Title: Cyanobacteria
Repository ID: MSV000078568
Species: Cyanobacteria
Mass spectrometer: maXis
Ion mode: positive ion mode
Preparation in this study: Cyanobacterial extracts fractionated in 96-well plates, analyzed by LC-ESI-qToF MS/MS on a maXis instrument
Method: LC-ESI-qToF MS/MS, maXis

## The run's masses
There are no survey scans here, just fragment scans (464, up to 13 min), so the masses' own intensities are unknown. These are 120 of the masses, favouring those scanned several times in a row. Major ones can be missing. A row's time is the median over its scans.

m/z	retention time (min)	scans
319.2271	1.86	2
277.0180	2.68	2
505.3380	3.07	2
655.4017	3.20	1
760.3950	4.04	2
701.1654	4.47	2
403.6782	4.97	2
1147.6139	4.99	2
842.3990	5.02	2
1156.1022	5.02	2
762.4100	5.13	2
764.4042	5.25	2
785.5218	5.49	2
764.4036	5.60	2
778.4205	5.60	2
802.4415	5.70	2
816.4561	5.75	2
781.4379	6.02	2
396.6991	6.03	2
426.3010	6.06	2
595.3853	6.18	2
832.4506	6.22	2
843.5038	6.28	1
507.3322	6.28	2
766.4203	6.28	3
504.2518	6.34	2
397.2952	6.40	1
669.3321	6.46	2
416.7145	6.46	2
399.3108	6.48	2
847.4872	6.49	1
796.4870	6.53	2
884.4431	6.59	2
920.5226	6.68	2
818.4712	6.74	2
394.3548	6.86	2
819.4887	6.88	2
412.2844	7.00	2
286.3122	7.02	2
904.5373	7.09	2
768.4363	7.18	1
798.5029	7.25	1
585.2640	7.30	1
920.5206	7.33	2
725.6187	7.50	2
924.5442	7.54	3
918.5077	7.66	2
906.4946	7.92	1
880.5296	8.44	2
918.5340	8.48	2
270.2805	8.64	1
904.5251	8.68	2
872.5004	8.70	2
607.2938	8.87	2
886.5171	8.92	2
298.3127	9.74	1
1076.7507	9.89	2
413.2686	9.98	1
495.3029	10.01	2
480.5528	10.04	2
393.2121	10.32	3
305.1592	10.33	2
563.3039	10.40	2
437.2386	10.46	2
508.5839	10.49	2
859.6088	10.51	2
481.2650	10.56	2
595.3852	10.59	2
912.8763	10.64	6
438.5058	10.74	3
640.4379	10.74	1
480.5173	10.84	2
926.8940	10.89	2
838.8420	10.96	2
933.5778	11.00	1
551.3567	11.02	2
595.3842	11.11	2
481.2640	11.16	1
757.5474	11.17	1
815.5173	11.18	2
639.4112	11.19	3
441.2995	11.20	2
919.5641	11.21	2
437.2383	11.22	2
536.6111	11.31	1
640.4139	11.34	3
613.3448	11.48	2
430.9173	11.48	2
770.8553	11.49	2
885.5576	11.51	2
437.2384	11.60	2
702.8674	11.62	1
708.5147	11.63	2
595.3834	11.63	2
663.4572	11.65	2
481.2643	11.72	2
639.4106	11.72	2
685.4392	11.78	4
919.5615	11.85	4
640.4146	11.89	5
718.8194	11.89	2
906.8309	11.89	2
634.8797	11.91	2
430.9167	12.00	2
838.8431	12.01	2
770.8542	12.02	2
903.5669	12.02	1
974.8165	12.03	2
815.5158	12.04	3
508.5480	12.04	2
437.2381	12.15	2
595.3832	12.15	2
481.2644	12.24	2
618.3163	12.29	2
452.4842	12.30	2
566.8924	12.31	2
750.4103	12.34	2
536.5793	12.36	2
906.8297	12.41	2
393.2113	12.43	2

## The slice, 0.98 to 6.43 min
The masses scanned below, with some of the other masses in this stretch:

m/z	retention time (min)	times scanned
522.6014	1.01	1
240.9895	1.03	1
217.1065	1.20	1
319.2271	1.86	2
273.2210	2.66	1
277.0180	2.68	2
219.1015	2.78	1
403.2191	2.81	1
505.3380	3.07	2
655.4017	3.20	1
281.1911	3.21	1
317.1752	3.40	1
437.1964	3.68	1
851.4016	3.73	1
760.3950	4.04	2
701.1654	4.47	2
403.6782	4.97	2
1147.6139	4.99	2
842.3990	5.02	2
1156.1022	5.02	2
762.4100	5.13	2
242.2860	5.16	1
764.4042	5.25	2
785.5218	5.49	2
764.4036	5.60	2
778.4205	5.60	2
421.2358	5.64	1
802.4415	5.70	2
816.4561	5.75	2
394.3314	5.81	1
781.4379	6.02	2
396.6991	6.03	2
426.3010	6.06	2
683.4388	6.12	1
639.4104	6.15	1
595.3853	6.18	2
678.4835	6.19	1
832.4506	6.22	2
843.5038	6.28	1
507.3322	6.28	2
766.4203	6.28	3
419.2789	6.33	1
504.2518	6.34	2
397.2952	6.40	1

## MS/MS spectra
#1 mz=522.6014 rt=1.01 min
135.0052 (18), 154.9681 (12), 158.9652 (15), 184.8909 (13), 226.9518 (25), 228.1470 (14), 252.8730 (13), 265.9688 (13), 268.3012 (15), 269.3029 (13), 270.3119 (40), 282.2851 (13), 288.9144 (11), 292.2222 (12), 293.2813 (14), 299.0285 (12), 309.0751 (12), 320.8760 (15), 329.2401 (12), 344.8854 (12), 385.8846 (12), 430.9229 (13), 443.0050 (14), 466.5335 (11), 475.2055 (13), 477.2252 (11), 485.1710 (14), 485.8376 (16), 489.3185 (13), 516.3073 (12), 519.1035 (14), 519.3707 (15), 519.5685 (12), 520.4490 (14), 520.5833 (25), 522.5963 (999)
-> Tentative composition C36H76N+. This scan alone may not settle the call.

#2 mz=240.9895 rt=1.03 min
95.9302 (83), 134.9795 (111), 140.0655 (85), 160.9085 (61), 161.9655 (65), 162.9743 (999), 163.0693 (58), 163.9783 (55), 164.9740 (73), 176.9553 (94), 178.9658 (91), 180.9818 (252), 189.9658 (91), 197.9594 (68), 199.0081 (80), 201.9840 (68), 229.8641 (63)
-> Reads as inorganic or metal-containing ion. (p = 0.80)

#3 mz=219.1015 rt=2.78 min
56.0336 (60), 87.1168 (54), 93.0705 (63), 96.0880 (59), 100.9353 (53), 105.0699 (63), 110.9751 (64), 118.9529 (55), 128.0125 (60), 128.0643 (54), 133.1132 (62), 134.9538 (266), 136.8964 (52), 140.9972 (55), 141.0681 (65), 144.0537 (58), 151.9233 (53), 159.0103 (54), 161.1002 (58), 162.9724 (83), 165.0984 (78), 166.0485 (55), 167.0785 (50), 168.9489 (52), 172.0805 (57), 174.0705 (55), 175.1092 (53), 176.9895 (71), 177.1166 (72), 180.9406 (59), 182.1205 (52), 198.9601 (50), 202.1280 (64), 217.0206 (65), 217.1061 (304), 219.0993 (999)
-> Tentative composition C11H16NaO3+. This ion alone may not settle the call.

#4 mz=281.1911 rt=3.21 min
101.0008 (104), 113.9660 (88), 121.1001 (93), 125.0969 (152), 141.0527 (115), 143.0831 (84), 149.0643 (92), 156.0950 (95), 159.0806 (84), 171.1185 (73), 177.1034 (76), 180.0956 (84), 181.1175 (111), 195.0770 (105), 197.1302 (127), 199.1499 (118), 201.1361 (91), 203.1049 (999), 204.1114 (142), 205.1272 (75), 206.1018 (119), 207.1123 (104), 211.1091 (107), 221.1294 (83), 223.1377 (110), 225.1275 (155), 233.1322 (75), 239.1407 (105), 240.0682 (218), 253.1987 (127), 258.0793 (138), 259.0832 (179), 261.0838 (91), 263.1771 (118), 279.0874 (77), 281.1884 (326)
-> Tentative composition C20H25O+. This spectrum alone may not be enough to confirm it. Much of the strong signal is not assigned to this ion.

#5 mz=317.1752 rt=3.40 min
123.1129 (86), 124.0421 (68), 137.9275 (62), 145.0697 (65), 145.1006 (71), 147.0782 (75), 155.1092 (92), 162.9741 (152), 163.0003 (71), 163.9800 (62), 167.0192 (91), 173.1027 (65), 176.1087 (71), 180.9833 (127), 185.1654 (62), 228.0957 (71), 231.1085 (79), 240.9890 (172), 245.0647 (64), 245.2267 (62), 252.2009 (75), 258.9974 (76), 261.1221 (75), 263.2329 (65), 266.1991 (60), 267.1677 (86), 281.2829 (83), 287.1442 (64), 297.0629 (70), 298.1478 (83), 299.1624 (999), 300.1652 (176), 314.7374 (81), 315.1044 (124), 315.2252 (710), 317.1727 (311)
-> Tentative composition C17H26NaO4+. This ion alone may not settle the call.

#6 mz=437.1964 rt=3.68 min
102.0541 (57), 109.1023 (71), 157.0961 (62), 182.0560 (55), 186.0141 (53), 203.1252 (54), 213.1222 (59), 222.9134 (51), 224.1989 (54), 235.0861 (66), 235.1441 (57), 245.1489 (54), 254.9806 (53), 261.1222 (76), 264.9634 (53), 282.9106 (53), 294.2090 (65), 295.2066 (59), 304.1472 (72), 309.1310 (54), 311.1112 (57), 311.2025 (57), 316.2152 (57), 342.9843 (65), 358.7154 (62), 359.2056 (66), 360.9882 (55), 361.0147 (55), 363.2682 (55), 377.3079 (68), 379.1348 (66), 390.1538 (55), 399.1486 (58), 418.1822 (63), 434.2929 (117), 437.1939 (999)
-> Tentative composition C24H30NaO6+. This ion alone may not settle the call.

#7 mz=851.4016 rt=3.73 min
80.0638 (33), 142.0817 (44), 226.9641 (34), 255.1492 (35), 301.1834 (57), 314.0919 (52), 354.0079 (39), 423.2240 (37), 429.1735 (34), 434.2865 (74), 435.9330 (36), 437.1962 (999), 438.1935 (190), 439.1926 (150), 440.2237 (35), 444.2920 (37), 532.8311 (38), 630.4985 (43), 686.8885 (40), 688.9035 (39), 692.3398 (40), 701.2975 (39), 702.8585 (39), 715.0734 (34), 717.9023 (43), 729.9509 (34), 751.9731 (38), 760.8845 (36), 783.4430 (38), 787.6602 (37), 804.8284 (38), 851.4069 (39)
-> Tentative composition C48H60NaO12+. This scan alone may not settle the call. (p = 0.77)

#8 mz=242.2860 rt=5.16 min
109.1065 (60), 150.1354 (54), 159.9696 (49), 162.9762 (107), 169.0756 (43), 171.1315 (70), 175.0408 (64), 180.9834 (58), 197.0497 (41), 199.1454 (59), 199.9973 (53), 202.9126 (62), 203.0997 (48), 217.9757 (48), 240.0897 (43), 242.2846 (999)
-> Tentative composition C16H36N+. This scan alone may not settle the call.

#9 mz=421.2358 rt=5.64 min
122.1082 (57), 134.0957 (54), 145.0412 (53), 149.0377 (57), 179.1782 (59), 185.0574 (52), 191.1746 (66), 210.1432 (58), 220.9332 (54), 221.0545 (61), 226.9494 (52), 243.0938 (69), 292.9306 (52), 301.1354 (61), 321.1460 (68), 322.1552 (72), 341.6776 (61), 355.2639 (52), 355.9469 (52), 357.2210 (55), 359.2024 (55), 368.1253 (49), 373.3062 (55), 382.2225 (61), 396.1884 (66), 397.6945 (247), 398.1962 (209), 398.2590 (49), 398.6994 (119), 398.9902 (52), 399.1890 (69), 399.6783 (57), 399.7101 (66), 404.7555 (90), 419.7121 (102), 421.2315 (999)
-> Tentative composition C18H39NaO7P+. This scan alone may not settle the call.

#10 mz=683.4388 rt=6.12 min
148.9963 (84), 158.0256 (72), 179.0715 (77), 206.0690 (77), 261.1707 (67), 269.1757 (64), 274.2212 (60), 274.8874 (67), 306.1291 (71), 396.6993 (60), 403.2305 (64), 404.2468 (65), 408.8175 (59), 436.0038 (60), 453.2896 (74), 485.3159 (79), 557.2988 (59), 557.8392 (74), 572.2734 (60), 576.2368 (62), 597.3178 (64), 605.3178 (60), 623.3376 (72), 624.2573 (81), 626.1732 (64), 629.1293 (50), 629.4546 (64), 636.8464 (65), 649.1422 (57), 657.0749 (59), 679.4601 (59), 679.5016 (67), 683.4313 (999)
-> Tentative composition C35H64NaO11+. This ion alone may not settle the call.

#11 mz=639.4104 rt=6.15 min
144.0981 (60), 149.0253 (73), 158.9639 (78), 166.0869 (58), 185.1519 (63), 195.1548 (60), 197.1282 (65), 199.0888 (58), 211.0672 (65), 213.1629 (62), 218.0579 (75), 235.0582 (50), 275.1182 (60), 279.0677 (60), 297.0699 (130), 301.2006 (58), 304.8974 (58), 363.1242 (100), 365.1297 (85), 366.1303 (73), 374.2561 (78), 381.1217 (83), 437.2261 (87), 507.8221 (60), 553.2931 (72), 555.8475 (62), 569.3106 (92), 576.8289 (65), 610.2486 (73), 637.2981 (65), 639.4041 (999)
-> Tentative composition C33H60NaO10+. This ion alone may not settle the call.

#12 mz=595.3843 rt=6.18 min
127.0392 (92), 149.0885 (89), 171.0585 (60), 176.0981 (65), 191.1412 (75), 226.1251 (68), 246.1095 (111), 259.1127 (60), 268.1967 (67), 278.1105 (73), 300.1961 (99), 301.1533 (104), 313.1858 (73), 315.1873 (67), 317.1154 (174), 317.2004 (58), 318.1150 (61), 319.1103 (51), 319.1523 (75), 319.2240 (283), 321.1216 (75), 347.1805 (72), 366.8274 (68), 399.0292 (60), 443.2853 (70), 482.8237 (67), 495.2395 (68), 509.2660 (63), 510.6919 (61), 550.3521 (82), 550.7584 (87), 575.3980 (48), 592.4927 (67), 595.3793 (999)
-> Tentative composition C31H56NaO9+. This ion alone may not settle the call. (p = 0.65).
Annotated peaks: 127.0392 C6H7O3+; 313.1858 C13H29O8+; 347.1805 C18H28NaO5+; 509.2660 C25H42NaO9+ (loss of C6H14); 595.3793 C31H56NaO9+ (precursor)

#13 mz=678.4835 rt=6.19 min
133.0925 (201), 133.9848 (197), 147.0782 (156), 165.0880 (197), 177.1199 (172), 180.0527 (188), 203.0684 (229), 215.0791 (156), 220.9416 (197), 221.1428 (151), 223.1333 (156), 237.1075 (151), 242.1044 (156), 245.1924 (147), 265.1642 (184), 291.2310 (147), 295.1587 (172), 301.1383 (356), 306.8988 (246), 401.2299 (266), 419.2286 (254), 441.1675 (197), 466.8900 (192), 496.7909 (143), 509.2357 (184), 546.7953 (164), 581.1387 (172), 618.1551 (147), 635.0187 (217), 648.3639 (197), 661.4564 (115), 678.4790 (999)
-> Tentative composition C35H68NO11+. This scan alone may not settle the call.

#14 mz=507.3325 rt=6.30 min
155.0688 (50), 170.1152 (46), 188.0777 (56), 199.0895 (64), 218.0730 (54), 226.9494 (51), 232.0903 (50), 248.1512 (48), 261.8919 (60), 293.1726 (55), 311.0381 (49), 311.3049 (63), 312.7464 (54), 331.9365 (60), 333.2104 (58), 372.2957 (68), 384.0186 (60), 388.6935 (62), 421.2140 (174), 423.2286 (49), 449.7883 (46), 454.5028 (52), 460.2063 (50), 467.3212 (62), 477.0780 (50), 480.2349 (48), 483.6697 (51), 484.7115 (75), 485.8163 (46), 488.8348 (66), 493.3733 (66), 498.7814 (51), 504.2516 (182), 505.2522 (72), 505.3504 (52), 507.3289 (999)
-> Tentative composition C29H47O7+. This scan alone may not settle the call.

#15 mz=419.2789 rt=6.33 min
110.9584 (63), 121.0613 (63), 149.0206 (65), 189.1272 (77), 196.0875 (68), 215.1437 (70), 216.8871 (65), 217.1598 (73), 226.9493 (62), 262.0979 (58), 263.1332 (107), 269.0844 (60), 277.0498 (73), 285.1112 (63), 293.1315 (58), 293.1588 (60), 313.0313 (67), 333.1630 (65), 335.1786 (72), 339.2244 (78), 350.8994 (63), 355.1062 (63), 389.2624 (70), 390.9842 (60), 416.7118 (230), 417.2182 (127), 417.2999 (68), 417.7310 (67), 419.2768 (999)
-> Tentative composition C23H40NaO5+. This ion alone may not settle the call.

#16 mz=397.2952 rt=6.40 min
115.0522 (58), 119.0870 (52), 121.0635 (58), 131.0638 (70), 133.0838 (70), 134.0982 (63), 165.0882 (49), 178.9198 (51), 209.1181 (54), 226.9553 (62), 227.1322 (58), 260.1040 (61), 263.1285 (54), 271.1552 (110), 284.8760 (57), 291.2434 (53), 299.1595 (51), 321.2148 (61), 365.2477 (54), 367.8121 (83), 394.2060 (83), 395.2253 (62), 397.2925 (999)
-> Composition C23H41O5+; not identified further. This scan alone may not settle the call.

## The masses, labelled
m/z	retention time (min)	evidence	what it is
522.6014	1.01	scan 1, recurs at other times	tentatively C36H76N+ (perhaps background, or a peak's tail)
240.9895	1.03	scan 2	probably an inorganic or metal-containing ion
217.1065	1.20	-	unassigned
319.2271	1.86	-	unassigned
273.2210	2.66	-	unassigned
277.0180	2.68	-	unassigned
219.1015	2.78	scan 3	tentatively C11H16NaO3+
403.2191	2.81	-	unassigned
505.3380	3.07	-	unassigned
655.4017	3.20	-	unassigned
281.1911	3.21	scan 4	tentatively C20H25O+ (the spectrum may be mixed)
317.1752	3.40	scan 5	tentatively C17H26NaO4+
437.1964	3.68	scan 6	tentatively C24H30NaO6+
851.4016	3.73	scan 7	tentatively C48H60NaO12+
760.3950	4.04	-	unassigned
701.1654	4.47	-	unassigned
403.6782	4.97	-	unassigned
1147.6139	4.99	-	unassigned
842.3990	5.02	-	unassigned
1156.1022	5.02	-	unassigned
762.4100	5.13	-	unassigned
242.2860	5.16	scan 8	tentatively C16H36N+
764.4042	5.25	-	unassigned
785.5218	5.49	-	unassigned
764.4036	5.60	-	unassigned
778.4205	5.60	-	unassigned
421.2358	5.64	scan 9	tentatively C18H39NaO7P+
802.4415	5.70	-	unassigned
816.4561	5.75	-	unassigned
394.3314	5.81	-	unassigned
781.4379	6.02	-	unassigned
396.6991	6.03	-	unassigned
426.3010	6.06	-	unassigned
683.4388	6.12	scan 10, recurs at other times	tentatively C35H64NaO11+ (perhaps background, or a peak's tail)
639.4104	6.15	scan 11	tentatively C33H60NaO10+
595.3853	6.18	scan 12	tentatively C31H56NaO9+
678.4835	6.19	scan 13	tentatively C35H68NO11+
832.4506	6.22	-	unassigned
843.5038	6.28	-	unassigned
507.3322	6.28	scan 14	tentatively C29H47O7+
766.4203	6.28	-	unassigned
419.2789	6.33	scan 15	tentatively C23H40NaO5+
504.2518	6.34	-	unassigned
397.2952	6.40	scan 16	probably C23H41O5+